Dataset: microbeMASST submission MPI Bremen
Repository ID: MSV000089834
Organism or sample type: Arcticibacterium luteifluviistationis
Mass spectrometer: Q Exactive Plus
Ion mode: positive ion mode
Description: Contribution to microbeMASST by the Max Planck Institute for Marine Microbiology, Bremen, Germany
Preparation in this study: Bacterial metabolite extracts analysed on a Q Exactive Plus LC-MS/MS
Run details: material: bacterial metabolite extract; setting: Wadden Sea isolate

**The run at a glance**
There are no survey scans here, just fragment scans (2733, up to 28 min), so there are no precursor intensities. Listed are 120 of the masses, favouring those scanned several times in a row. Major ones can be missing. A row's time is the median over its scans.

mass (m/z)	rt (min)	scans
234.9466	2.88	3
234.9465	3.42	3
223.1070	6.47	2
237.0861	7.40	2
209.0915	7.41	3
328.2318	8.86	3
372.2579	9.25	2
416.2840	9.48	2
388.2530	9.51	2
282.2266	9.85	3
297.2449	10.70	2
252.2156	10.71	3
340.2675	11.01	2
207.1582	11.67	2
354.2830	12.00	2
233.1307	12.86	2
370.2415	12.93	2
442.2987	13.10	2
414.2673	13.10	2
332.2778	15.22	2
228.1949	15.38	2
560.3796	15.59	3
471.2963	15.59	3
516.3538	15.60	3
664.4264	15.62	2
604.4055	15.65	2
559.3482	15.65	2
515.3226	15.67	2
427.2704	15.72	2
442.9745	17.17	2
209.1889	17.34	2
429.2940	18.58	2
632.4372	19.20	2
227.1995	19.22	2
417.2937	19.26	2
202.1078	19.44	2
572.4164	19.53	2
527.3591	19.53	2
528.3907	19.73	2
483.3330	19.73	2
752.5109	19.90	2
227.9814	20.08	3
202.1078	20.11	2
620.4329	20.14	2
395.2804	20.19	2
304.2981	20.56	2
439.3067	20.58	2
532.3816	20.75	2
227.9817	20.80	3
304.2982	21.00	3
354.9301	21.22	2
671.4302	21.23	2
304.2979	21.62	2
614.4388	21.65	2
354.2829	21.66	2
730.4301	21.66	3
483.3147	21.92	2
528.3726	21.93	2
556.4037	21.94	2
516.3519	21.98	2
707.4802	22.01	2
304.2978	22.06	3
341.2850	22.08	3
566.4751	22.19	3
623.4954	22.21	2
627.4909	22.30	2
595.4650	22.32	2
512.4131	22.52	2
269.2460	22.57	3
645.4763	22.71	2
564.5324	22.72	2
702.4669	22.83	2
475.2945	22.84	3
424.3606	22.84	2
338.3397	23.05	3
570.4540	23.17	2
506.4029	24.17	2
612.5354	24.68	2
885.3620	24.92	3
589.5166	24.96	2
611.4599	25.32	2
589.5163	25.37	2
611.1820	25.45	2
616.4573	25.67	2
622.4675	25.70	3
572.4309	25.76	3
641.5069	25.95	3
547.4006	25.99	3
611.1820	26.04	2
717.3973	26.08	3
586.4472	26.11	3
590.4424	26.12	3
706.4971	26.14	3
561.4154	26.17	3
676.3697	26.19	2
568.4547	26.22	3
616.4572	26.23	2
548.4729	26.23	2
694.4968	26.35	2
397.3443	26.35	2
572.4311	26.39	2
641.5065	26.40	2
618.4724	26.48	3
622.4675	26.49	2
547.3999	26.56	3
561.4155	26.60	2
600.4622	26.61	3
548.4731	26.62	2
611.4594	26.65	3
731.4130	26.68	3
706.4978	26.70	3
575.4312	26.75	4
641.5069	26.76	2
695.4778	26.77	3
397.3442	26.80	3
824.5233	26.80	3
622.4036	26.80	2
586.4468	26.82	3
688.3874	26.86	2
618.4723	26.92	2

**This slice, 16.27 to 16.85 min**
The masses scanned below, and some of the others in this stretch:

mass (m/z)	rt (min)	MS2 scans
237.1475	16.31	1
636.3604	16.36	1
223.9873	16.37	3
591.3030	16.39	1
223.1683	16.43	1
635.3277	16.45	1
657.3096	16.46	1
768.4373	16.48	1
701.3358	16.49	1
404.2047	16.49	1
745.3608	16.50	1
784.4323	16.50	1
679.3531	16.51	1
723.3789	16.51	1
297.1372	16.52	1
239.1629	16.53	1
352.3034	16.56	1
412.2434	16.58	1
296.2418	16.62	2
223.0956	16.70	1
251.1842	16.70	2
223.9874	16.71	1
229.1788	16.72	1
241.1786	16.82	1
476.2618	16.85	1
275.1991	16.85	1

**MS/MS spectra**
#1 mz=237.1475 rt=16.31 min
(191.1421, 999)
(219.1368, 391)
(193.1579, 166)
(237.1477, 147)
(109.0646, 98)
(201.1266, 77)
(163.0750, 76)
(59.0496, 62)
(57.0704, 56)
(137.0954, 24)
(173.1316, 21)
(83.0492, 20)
C14H21O3+; most likely C14H20O3 as [M+H]+. No structure assigned.
Fragment ions: 57.0704 = C4H9+ (loss of C10H12O3) | 59.0496 = C3H7O+ (loss of C11H14O2) | 109.0646 = C7H9O+ (loss of C7H12O2) | 163.0750 = C10H11O2+ (loss of C4H10O) | 191.1421 = C13H19O+ (loss of CH2O2) | 193.1579 = C13H21O+ (loss of CO2) | 201.1266 = C14H17O+ (loss of 2 H2O) | 219.1368 = C14H19O2+ (loss of H2O) | 237.1477 = C14H21O3+ (precursor)

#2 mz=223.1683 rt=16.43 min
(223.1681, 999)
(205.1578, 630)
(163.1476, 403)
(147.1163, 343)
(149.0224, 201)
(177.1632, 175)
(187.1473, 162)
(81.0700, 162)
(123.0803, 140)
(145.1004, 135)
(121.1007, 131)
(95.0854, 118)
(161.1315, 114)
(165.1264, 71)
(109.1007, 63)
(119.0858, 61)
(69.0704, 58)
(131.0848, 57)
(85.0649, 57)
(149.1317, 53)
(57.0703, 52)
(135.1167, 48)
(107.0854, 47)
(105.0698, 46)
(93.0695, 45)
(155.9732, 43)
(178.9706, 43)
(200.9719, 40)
Composition C14H23O2+; not identified further.
Fragment ions: 57.0703 = C4H9+ (loss of C10H14O2) | 69.0704 = C5H9+ (loss of C9H14O2) | 81.0700 = C6H9+ (loss of C8H14O2) | 85.0649 = C5H9O+ (loss of C9H14O) | 93.0695 = C7H9+ (loss of C7H14O2) | 95.0854 = C7H11+ (loss of C7H12O2) | 105.0698 = C8H9+ (loss of C6H14O2) | 107.0854 = C8H11+ (loss of C6H12O2) | 109.1007 = C8H13+ (loss of C6H10O2) | 119.0858 = C9H11+ (loss of C5H12O2) | 121.1007 = C9H13+ (loss of C5H10O2) | 123.0803 = C8H11O+ (loss of C6H12O) | 135.1167 = C10H15+ (loss of C4H8O2) | 145.1004 = C11H13+ | 147.1163 = C11H15+ (loss of C3H8O2) | 149.1317 = C11H17+ (loss of C3H6O2) | 161.1315 = C12H17+ (loss of C2H6O2) | 163.1476 = C12H19+ (loss of C2H4O2) | 165.1264 = C11H17O+ (loss of C3H6O) | 177.1632 = C13H21+ (loss of CH2O2) | 187.1473 = C14H19+ (loss of 2 H2O) | 205.1578 = C14H21O+ (loss of H2O) | 223.1681 = C14H23O2+ (precursor)

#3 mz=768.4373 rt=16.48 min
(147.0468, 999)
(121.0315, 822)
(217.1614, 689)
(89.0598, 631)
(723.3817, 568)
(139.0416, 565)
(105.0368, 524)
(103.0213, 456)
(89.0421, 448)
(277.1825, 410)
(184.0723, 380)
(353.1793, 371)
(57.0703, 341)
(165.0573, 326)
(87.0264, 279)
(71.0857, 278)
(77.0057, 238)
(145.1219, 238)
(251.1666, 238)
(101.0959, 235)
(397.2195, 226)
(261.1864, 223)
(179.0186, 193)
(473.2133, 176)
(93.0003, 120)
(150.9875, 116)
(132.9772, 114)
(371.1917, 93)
Precursor loses C2H7N to 723.3817. Low-mass fragments fit 145.1219 C8H17O2+, 101.0959 C6H13O+, 89.0598 C4H9O2+, 71.0857 C5H11+, 57.0703 C4H9+. Commonly read as 89.0598 (polyethylene glycol unit), though other structures fit. No confident formula. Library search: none.

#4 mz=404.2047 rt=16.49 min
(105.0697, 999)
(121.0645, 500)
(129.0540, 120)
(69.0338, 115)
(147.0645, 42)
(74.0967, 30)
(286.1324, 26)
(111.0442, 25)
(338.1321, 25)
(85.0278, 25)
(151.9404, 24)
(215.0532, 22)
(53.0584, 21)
C22H30NO6+; most likely C22H26O6 as [M+NH4]+. No structure assigned.
Fragment ions: 69.0338 = C4H5O+ | 105.0697 = C8H9+ | 121.0645 = C8H9O+ | 129.0540 = C6H9O3+ | 147.0645 = C6H11O4+
Ranked candidates for C22H26O6 [M+NH4]+: Cc1ccc(C2OC3COC(c4ccc(C)cc4)OC3C(C(O)CO)O2)cc1, p=0.47 | Cc1ccc(C2OCC(C(O)C(O)C3COC(c4ccc(C)cc4)O3)O2)cc1, p=0.09 | Cc1ccccc1C1OC2COC(c3ccccc3C)OC2C(C(O)CO)O1, p=0.04 | Cc1ccc(C2OCC(C3OC(c4ccc(C)cc4)OC3C(O)CO)O2)cc1, p=0.03 | something else, p=0.37

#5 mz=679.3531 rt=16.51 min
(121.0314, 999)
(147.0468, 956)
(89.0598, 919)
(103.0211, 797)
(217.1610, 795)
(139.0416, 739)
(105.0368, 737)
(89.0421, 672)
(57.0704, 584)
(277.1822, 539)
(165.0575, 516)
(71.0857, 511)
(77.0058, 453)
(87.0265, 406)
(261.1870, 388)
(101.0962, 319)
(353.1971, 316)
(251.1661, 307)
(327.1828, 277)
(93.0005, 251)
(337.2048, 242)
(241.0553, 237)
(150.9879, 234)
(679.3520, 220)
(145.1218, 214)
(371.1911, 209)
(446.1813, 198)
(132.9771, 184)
Low-mass fragments fit 145.1218 C8H17O2+, 101.0962 C6H13O+, 89.0598 C4H9O2+, 71.0857 C5H11+, 57.0704 C4H9+. Commonly read as 89.0598 (polyethylene glycol unit), though other structures fit. No confident formula. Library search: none.

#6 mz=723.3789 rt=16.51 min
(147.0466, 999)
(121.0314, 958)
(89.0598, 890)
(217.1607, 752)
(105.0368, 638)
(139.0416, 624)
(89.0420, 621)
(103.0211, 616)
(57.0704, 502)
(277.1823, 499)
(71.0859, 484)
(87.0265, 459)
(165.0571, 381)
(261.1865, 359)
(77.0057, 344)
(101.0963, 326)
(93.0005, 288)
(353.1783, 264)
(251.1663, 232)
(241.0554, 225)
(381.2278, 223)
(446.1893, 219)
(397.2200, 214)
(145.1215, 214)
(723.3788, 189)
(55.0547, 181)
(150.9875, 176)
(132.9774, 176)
Low-mass fragments fit 101.0963 C6H13O+, 89.0598 C4H9O2+, 71.0859 C5H11+, 55.0547 C4H7+. Commonly read as 89.0598 (polyethylene glycol unit), though other structures fit. No confident formula. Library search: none.

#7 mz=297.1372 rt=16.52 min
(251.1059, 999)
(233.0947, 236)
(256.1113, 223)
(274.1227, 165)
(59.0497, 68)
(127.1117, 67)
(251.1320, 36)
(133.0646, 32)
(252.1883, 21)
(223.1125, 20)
Low-mass fragments fit 127.1117 C8H15O+, 59.0497 C3H7O+. No confident formula. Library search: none.

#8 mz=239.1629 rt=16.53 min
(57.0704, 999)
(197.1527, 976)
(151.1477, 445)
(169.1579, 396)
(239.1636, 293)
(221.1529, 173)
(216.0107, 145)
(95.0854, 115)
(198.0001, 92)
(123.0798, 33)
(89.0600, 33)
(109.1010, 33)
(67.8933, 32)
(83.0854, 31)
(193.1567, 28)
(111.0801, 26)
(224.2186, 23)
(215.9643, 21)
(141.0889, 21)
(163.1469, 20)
Composition C14H23O3+; not identified further.
Fragment ions: 57.0704 = C4H9+ (loss of C10H14O3) | 95.0854 = C7H11+ (loss of C7H12O3) | 151.1477 = C11H19+ (loss of C3H4O3) | 169.1579 = C11H21O+ (loss of C3H2O2) | 197.1527 = C12H21O2+ (loss of C2H2O) | 221.1529 = C14H21O2+ (loss of H2O) | 239.1636 = C14H23O3+ (precursor)

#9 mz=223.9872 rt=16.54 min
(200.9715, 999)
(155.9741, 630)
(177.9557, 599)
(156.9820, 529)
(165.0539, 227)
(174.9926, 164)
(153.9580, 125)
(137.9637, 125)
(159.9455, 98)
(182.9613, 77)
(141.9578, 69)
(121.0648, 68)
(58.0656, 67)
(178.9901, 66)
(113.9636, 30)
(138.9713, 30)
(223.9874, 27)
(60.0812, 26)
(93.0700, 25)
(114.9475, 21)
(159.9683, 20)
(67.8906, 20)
Likely inorganic or metal-containing ion.

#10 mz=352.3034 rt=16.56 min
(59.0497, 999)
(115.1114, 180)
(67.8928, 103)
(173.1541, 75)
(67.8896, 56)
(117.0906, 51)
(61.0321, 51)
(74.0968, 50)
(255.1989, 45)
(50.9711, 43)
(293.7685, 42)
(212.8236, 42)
C18H42NO5+; most likely C18H38O5 as [M+NH4]+. No structure assigned.
Fragment ions: 59.0497 = C3H7O+ | 115.1114 = C7H15O+ | 117.0906 = C6H13O2+ | 173.1541 = C10H21O2+

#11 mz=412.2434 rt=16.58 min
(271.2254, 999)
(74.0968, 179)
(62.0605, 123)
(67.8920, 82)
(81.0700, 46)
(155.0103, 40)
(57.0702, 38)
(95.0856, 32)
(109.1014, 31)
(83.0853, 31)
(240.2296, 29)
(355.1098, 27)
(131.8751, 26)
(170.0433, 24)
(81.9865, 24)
Fragments are those of a lysophosphatidylethanolamine. Mass fits LPE 13:0, C18H38NO7P, as [M+H]+.
Fragment ions: 62.0605 = C2H8NO+ | 74.0968 = C4H12N+ | 81.0700 = C6H9+ | 271.2254 = C16H31O3+ (loss of C2H8NO4P)

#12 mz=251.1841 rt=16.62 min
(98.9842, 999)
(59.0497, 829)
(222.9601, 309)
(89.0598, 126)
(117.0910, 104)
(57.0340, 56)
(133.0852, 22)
Composition C12H27O5+; not identified further. Some main peaks are unassigned, so the spectrum may be mixed.

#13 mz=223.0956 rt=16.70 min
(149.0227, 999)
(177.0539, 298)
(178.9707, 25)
Likely Diethyl phthalate, CCOC(=O)c1ccccc1C(=O)OCC (C12H14O4, [M+H]+).
Fragment ions: 149.0227 = C8H5O3+ (loss of C4H10O) | 177.0539 = C10H9O3+ (loss of C2H6O)
Ranked candidates for C12H14O4 [M+H]+: Diethyl phthalate, CCOC(=O)c1ccccc1C(=O)OCC, p=0.72 | Monobutyl phthalate, CCCCOC(=O)c1ccccc1C(=O)O, p=0.07 | something else, p=0.21

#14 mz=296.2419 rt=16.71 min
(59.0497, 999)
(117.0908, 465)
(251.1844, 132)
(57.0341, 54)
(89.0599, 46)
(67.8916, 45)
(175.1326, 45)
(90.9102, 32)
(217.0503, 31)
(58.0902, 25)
C14H34NO5+; most likely C14H30O5 as [M+NH4]+. No structure assigned.
Fragment ions: 57.0341 = C3H5O+ | 59.0497 = C3H7O+ | 89.0599 = C4H9O2+ | 117.0908 = C6H13O2+ | 251.1844 = C12H27O5+ (loss of C2H7N)
Ranked candidates for C14H30O5 [M+NH4]+: CCOCC(C)OCC(C)OCC(C)OCC(C)O, p=0.27 | 2-[2-[2-(2-ethoxypropoxy)propoxy]propoxy]propan-1-ol, CCOC(C)COC(C)COC(C)COC(C)CO, p=0.08 | CCOCCCOCCCOCCCOCCCO (in silico), p=0.03 | something else, p=0.62

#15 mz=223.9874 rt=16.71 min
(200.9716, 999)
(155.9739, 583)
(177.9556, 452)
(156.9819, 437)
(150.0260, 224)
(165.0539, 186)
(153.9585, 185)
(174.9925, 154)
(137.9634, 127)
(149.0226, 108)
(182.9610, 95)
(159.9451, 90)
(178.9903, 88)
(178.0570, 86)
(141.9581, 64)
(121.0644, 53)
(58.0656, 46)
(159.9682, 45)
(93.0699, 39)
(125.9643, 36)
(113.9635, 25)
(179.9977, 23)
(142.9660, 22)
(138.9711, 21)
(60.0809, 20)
Likely inorganic or metal-containing ion.

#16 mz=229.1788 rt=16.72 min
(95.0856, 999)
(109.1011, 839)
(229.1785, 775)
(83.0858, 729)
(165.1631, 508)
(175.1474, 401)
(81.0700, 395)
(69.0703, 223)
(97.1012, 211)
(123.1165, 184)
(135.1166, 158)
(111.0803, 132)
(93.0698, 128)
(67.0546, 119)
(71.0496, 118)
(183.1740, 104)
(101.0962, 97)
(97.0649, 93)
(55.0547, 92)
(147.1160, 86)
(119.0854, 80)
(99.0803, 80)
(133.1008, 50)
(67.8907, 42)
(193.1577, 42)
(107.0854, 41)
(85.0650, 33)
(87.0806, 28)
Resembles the [M+H-H2O]+ spectrum of Dodecanedioic acid (O=C(O)CCCCCCCCCCC(=O)O, m/z 213.1485); the precursor differs by +CH4. Ion formula C13H25O3+. Treat the relationship as a lead only.
Fragment ions: 55.0547 = C4H7+ (loss of C9H18O3) | 67.0546 = C5H7+ (loss of C8H18O3) | 69.0703 = C5H9+ (loss of C8H16O3) | 71.0496 = C4H7O+ (loss of C9H18O2) | 81.0700 = C6H9+ (loss of C7H16O3) | 83.0858 = C6H11+ (loss of C7H14O3) | 85.0650 = C5H9O+ (loss of C8H16O2) | 87.0806 = C5H11O+ (loss of C8H14O2) | 93.0698 = C7H9+ | 95.0856 = C7H11+ (loss of C6H14O3) | 97.0649 = C6H9O+ (loss of C7H16O2) | 97.1012 = C7H13+ (loss of C6H12O3) | 99.0803 = C6H11O+ (loss of C7H14O2) | 101.0962 = C6H13O+ (loss of C7H12O2) | 107.0854 = C8H11+ | 109.1011 = C8H13+ (loss of C5H12O3) | 111.0803 = C7H11O+ (loss of C6H14O2) | 123.1165 = C9H15+ (loss of C4H10O3) | 133.1008 = C10H13+ | 135.1166 = C10H15+ | 147.1160 = C11H15+ | 165.1631 = C12H21+ (loss of CH2O2 + H2O) | 175.1474 = C13H19+ (loss of 3 H2O) | 183.1740 = C12H23O+ (loss of CH2O2) | 229.1785 = C13H25O3+ (precursor)

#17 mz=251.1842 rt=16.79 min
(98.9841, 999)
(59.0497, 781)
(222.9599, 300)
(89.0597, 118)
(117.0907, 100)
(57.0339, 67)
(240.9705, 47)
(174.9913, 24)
Composition C12H27O5+; not identified further. Some main peaks are unassigned, so the spectrum may be mixed.

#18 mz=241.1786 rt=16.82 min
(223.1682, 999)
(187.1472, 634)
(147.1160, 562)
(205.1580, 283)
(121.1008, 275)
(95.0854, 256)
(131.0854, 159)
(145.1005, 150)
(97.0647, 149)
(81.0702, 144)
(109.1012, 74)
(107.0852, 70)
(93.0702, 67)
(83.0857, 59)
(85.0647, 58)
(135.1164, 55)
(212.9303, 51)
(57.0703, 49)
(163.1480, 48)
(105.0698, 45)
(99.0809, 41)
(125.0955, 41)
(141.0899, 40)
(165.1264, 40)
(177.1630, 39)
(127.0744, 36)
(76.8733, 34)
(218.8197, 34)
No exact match. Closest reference: FA 18:2;O ([M+H]+ 297.2424), shifted by -56.0626 (-C4H8). So [M+H]+ of C14H24O3. Likely change: C4H8 fewer (shorter chain). The formula is firmer than the structure.
Fragment ions: 81.0702 = C6H9+ (loss of C8H16O3) | 83.0857 = C6H11+ (loss of C8H14O3) | 93.0702 = C7H9+ (loss of C7H16O3) | 95.0854 = C7H11+ (loss of C7H14O3) | 97.0647 = C6H9O+ (loss of C8H16O2) | 99.0809 = C6H11O+ (loss of C8H14O2) | 105.0698 = C8H9+ | 107.0852 = C8H11+ (loss of C6H14O3) | 109.1012 = C8H13+ (loss of C6H12O3) | 121.1008 = C9H13+ (loss of C5H12O3) | 125.0955 = C8H13O+ (loss of C6H12O2) | 131.0854 = C10H11+ | 135.1164 = C10H15+ (loss of C4H10O3) | 141.0899 = C8H13O2+ (loss of C6H12O) | 145.1005 = C11H13+ | 147.1160 = C11H15+ | 163.1480 = C12H19+ (loss of C2H6O3) | 165.1264 = C11H17O+ (loss of C3H8O2) | 177.1630 = C13H21+ (loss of CH2O2 + H2O) | 187.1472 = C14H19+ (loss of 3 H2O) | 205.1580 = C14H21O+ (loss of 2 H2O) | 223.1682 = C14H23O2+ (loss of H2O)

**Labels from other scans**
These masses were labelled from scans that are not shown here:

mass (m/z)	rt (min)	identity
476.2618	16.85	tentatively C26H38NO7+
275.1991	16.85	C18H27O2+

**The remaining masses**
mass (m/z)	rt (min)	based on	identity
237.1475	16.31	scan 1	probably C14H20O3 [M+H]+
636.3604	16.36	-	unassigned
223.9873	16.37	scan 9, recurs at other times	probably an inorganic or metal-containing ion (perhaps background, or a peak's tail)
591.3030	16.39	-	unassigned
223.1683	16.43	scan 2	C14H23O2+
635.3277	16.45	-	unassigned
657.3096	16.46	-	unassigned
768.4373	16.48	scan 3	unassigned
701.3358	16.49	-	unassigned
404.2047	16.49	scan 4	probably C22H26O6 [M+NH4]+
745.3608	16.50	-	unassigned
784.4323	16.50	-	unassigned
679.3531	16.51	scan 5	unassigned
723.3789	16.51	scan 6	unassigned
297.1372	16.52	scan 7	unassigned
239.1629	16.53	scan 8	C14H23O3+
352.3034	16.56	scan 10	probably C18H38O5 [M+NH4]+
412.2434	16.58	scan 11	LPE 13:0, C18H38NO7P [M+H]+
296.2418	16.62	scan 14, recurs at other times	probably C14H30O5 [M+NH4]+ (perhaps background, or a peak's tail)
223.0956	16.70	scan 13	likely Diethyl phthalate, C12H14O4 [M+H]+, usually a lab contaminant
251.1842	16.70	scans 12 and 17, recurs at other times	probably C12H27O5+ (the spectrum may be mixed) (perhaps background, or a peak's tail)
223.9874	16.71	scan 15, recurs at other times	probably an inorganic or metal-containing ion (perhaps background, or a peak's tail)
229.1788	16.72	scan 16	C13H25O3+
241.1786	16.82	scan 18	probably C14H24O3 [M+H]+